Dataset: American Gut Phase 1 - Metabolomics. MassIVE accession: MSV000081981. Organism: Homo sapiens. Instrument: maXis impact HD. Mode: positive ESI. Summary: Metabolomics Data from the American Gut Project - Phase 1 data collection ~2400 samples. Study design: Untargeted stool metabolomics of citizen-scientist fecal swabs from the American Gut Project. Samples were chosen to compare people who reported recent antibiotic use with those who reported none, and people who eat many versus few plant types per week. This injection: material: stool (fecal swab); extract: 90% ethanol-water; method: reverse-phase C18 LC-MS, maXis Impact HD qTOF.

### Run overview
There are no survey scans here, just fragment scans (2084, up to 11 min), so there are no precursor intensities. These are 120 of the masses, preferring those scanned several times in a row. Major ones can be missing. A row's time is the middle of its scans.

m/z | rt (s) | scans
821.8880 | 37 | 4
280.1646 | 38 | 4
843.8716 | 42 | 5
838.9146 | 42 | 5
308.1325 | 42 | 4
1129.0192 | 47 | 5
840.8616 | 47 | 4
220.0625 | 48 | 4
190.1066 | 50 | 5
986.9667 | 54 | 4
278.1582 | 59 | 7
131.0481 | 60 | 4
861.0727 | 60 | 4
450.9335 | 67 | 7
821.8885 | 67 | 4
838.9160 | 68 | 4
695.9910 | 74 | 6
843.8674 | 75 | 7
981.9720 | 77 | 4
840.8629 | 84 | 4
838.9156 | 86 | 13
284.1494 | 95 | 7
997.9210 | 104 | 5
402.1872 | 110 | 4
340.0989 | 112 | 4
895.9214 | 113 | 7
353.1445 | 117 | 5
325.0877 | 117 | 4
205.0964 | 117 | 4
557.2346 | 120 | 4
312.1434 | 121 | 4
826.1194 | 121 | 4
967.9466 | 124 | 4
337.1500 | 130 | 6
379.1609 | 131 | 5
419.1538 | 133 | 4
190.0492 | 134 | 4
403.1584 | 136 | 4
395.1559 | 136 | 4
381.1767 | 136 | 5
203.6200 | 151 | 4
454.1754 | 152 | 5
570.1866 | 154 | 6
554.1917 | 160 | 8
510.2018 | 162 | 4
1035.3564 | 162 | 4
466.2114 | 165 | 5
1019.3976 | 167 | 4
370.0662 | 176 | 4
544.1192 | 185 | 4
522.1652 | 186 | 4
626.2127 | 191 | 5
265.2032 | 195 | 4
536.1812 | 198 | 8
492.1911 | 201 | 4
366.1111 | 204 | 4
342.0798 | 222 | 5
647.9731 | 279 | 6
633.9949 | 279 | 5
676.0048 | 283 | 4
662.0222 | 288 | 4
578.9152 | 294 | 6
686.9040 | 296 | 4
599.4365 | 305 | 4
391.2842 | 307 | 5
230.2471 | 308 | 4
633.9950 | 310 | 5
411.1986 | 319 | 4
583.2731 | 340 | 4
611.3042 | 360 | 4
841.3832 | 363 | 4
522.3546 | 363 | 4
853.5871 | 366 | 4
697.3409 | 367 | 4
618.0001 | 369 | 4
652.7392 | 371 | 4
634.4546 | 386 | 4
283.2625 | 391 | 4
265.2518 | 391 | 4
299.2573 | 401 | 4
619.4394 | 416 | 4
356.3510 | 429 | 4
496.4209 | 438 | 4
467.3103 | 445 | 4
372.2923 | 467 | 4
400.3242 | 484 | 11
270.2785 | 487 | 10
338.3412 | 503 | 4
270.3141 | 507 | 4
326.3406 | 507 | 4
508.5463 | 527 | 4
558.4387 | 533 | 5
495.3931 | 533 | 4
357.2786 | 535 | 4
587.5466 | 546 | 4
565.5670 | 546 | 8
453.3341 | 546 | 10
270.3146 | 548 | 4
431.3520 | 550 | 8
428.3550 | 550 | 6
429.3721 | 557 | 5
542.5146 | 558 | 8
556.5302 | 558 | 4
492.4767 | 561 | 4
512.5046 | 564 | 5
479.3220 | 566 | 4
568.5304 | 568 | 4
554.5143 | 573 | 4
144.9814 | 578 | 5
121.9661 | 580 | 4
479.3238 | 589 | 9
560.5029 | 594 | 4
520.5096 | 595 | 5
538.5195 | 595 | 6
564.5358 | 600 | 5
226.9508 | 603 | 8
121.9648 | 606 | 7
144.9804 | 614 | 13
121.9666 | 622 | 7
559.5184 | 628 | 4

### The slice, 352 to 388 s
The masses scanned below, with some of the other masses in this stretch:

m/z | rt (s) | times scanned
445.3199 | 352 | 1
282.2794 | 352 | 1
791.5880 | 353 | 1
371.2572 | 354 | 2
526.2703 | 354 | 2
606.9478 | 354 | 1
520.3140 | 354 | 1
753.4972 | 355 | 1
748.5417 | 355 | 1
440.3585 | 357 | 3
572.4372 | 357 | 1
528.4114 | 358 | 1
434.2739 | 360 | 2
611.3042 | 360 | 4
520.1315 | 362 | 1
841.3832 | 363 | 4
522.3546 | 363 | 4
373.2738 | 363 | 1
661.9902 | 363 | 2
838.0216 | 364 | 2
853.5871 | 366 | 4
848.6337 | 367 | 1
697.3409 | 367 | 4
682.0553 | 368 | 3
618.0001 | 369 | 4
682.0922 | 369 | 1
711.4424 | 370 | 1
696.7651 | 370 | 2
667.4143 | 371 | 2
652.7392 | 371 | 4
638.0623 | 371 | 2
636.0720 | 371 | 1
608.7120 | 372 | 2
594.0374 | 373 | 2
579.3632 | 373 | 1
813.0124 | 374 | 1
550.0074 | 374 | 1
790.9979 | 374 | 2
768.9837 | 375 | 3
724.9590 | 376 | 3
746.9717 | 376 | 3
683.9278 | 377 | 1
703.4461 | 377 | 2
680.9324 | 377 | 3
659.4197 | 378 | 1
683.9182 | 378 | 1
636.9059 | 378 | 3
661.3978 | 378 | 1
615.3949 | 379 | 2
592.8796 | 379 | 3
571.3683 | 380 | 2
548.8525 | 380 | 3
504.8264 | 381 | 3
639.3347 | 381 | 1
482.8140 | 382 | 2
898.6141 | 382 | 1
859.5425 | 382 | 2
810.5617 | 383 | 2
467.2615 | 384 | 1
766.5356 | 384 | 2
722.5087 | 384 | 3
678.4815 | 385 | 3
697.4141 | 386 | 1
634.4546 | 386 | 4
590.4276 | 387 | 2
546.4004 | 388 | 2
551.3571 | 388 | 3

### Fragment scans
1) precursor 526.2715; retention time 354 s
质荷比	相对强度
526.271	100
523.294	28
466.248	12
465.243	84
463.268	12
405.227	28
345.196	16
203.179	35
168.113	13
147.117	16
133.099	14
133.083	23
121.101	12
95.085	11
Low-mass fragments fit 121.101 C9H13+, 95.085 C7H11+.

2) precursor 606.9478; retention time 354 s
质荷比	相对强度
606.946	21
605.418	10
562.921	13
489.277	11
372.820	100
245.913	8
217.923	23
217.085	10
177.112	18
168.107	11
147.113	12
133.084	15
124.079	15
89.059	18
Low-mass fragments fit 89.059 C4H9O2+. Possible markers: 89.059 (polyethylene glycol unit).

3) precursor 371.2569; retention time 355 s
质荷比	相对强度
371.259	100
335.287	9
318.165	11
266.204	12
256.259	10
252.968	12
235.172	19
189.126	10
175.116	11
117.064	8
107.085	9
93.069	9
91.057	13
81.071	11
Composition C24H35O3+; not identified further. A better scan would help confirm this.

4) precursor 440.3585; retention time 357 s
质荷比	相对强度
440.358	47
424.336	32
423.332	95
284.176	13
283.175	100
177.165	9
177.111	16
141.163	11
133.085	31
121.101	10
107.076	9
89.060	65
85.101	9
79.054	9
Tentatively CCCCCCCCCCOCCOCCOCCOCCOCCOCCO or a related isomer (C22H46O7, [M+NH4]+). Likely class: Organooxygen compounds.

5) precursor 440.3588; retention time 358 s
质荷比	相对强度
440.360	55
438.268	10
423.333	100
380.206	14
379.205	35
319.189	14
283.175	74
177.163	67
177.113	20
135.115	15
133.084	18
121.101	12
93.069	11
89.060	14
Composition C22H50NO7+; not identified further. Likely class: Organooxygen compounds. A better scan would help confirm this.

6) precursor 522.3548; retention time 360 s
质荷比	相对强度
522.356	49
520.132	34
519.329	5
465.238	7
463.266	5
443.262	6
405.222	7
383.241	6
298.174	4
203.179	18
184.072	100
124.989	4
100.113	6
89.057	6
Peaks explained: 203.179 C15H23+, 184.072 C5H15NO4P+, 100.113 C6H14N+. Composition C26H53NO7P+; not identified further. Likely class: Glycerophospholipids.

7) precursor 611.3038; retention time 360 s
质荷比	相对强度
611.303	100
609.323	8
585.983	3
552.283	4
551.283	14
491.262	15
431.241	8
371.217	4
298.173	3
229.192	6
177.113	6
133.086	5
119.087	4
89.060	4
Ion formula probably C29H48NaO12+. A better scan would help confirm this.

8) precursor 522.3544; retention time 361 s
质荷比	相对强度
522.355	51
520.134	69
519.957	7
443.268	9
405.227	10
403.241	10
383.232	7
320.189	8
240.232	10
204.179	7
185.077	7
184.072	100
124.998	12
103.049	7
Composition C26H53NO7P+; not identified further. Likely class: Glycerophospholipids.

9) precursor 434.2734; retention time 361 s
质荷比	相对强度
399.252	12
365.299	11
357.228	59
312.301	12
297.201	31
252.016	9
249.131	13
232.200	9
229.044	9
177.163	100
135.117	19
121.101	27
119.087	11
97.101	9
Ion formula probably C21H40NO8+. A better scan would help confirm this.

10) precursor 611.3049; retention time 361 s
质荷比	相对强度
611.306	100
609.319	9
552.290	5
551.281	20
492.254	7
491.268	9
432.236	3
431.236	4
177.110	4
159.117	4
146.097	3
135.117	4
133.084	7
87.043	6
Mass differences fit C2H4O2 to 551.281. Low-mass fragments fit 159.117 C12H15+, 135.117 C10H15+, 87.043 C4H7O2+.

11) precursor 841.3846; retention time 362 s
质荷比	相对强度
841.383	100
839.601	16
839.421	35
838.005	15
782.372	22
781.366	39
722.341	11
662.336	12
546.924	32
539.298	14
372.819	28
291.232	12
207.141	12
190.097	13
Ion formula probably C39H62NaO18+. Another ion of the same compound would help confirm this.

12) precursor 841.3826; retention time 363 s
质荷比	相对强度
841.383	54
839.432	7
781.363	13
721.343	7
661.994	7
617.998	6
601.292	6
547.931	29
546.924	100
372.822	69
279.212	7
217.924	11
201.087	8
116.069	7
Ion formula probably C39H62NaO18+. Another ion of the same compound would help confirm this. Much of the strong signal is not assigned to this ion.

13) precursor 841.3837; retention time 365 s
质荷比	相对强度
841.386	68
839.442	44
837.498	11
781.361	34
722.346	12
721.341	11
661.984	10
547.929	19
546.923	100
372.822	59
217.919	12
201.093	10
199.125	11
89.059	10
Mass differences fit C2H4O2 to 781.361. Low-mass fragments fit 89.059 C4H9O2+.

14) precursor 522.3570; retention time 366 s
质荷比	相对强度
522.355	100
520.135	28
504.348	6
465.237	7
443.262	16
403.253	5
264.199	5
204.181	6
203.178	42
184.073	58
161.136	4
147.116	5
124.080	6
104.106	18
Fragments are those of a lysophosphatidylcholine. Mass fits LPC 18:1, C26H52NO7P, as [M+H]+.

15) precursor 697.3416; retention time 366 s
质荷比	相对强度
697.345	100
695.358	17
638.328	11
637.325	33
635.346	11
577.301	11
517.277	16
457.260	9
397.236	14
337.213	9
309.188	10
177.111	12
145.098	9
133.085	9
Mass differences fit C6H12O6 to 517.277.

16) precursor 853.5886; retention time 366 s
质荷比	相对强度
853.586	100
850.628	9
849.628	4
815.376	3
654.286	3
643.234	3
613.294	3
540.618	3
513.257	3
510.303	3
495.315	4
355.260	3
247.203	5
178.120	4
Ion formula probably C42H86NaO15+. Another ion of the same compound would help confirm this.

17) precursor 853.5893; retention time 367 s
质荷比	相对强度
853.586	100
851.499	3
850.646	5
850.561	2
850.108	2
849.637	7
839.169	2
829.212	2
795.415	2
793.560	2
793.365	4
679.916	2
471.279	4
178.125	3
Ion formula probably C42H86NaO15+. Another ion of the same compound would help confirm this.

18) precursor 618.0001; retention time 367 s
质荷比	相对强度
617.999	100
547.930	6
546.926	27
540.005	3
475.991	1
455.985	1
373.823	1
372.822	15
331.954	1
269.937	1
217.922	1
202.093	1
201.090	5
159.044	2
Likely inorganic or metal-containing ion.

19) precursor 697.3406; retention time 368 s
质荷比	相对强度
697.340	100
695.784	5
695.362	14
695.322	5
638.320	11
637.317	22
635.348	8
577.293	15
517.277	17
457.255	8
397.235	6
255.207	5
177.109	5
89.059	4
Ion formula probably C33H54NaO14+. A better scan would help confirm this.

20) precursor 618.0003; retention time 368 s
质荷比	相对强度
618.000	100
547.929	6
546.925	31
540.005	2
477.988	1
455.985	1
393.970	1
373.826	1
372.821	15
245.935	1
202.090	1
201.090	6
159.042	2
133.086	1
Likely inorganic or metal-containing ion.

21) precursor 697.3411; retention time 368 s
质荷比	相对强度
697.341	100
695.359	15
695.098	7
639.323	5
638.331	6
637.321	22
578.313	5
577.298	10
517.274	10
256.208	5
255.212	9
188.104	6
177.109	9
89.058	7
Ion formula probably C33H54NaO14+. A better scan would help confirm this.

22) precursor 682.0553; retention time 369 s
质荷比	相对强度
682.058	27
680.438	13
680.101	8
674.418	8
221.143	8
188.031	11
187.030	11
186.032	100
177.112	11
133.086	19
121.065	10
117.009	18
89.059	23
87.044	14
Low-mass fragments fit 121.065 C8H9O+, 89.059 C4H9O2+, 87.044 C4H7O2+. Possible markers: 89.059 (polyethylene glycol unit).

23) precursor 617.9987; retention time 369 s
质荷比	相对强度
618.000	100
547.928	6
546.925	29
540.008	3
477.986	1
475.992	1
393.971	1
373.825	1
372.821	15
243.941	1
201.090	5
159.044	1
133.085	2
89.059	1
Likely inorganic or metal-containing ion.

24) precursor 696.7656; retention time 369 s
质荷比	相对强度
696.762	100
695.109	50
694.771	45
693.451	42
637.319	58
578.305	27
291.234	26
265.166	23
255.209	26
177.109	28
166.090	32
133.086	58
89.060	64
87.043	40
Low-mass fragments fit 133.086 C6H13O3+, 89.060 C4H9O2+, 87.043 C4H7O2+. Possible markers: 133.086 (polyethylene glycol unit), 89.060 (polyethylene glycol unit).

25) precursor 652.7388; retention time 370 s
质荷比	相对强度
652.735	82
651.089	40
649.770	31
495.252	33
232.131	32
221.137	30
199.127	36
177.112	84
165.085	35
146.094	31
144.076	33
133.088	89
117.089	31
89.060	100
Low-mass fragments fit 144.076 C5H10N3O2+, 89.060 C4H9O2+. Possible markers: 89.060 (polyethylene glycol unit).

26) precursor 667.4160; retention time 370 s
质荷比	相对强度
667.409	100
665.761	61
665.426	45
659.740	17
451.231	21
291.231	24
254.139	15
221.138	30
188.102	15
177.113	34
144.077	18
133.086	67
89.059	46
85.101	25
Low-mass fragments fit 133.086 C6H13O3+, 89.059 C4H9O2+, 85.101 C6H13+. Possible markers: 133.086 (polyethylene glycol unit), 89.059 (polyethylene glycol unit).

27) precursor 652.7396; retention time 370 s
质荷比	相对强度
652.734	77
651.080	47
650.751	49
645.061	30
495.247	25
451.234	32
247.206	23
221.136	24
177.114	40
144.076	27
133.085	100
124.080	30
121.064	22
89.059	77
Low-mass fragments fit 89.059 C4H9O2+. Possible markers: 89.059 (polyethylene glycol unit).

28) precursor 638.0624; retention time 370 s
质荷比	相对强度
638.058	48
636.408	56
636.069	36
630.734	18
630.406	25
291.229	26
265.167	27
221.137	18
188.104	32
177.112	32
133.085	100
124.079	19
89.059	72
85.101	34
Low-mass fragments fit 89.059 C4H9O2+, 85.101 C6H13+. Possible markers: 89.059 (polyethylene glycol unit).

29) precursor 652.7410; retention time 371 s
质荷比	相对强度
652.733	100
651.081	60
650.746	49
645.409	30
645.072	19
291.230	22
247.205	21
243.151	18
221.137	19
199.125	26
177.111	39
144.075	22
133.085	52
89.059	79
Low-mass fragments fit 144.075 C5H10N3O2+, 89.059 C4H9O2+. Possible markers: 89.059 (polyethylene glycol unit).

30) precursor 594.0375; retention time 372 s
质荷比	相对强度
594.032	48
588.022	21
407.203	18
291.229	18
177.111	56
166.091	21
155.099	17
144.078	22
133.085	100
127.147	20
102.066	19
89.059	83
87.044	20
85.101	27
Low-mass fragments fit 127.147 C9H19+, 89.059 C4H9O2+, 87.044 C4H7O2+, 85.101 C6H13+. Possible markers: 89.059 (polyethylene glycol unit).

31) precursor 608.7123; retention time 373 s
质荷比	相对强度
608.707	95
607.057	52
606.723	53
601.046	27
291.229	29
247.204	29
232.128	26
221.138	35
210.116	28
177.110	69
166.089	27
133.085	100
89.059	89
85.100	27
Low-mass fragments fit 89.059 C4H9O2+, 85.100 C6H13+. Possible markers: 89.059 (polyethylene glycol unit).

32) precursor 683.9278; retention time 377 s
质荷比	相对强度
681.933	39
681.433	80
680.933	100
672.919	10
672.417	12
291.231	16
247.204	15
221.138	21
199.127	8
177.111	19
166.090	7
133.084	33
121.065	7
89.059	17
Low-mass fragments fit 121.065 C8H9O+, 89.059 C4H9O2+. Possible markers: 89.059 (polyethylene glycol unit).

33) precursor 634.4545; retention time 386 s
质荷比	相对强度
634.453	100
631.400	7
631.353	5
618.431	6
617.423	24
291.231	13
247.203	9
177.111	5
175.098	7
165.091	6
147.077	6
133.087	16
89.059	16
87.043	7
Fragment formulas: 617.423 C33H61O10+, 291.231 C19H31O2+, 247.203 C17H27O+, 165.091 C10H13O2+, 89.059 C4H9O2+, 87.043 C4H7O2+. Composition C33H64NO10+; not identified further. Likely class: Phenol ethers.

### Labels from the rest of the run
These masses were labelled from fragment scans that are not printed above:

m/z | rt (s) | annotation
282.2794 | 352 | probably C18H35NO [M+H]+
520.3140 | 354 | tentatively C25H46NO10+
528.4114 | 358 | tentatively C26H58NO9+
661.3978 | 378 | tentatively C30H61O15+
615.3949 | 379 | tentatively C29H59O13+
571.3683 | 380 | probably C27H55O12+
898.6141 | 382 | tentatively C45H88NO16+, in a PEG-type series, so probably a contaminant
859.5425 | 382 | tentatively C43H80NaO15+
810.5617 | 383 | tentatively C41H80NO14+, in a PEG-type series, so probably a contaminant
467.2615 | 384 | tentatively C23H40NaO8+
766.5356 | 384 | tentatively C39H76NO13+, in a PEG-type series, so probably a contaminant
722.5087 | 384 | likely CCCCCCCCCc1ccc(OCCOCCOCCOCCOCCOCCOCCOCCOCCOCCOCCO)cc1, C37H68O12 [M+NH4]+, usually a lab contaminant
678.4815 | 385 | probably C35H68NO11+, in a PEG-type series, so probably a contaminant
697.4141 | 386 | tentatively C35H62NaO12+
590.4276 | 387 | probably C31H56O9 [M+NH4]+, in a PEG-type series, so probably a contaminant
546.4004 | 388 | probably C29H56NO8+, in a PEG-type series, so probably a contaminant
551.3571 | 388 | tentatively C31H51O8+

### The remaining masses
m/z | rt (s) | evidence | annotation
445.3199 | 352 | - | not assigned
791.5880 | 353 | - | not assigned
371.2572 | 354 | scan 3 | probably C24H35O3+
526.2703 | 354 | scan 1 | not assigned
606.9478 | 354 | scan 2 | not assigned
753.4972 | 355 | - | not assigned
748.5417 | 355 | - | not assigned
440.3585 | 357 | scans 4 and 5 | tentatively CCCCCCCCCCOCCOCCOCCOCCOCCOCCO or an isomer, C22H46O7 [M+NH4]+, usually a lab contaminant
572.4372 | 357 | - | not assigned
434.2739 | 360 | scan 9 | tentatively C21H40NO8+
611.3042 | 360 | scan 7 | tentatively C29H48NaO12+
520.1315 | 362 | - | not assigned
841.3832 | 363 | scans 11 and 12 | tentatively C39H62NaO18+
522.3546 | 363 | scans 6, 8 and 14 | LPC 18:1, C26H52NO7P [M+H]+
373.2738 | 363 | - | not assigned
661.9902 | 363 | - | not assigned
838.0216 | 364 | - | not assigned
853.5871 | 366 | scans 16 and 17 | tentatively C42H86NaO15+
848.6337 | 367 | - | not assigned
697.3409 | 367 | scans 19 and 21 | tentatively C33H54NaO14+
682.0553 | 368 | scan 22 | not assigned
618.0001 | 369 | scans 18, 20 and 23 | probably an inorganic or metal-containing ion
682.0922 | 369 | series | probably an ethoxylated polymer, in a series 44.026 Da apart in neutral mass
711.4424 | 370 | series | probably an ethoxylated polymer, in a series 44.026 Da apart in neutral mass
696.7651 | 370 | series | probably an ethoxylated polymer, in a series 44.026 Da apart in neutral mass
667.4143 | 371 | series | probably an ethoxylated polymer, in a series 44.026 Da apart in neutral mass
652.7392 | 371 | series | probably an ethoxylated polymer, in a series 44.026 Da apart in neutral mass
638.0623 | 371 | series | probably an ethoxylated polymer, in a series 44.026 Da apart in neutral mass
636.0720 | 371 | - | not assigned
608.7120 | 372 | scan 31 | not assigned
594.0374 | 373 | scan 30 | not assigned
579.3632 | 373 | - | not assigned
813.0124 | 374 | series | probably an ethoxylated polymer, in a series 44.026 Da apart in neutral mass
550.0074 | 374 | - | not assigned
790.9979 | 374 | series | probably an ethoxylated polymer, in a series 44.026 Da apart in neutral mass
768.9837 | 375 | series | probably an ethoxylated polymer, in a series 44.026 Da apart in neutral mass
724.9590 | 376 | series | probably an ethoxylated polymer, in a series 44.026 Da apart in neutral mass
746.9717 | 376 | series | probably an ethoxylated polymer, in a series 44.026 Da apart in neutral mass
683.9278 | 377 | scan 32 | not assigned
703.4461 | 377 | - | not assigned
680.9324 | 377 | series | probably an ethoxylated polymer, in a series 44.026 Da apart in neutral mass
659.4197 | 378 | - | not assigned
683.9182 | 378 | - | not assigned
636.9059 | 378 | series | probably an ethoxylated polymer, in a series 44.026 Da apart in neutral mass
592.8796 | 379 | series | probably an ethoxylated polymer, in a series 44.026 Da apart in neutral mass
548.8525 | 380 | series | probably an ethoxylated polymer, in a series 44.026 Da apart in neutral mass
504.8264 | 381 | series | probably an ethoxylated polymer, in a series 44.026 Da apart in neutral mass
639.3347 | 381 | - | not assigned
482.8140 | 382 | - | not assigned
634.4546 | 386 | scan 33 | C33H64NO10+, in a PEG-type series, so probably a contaminant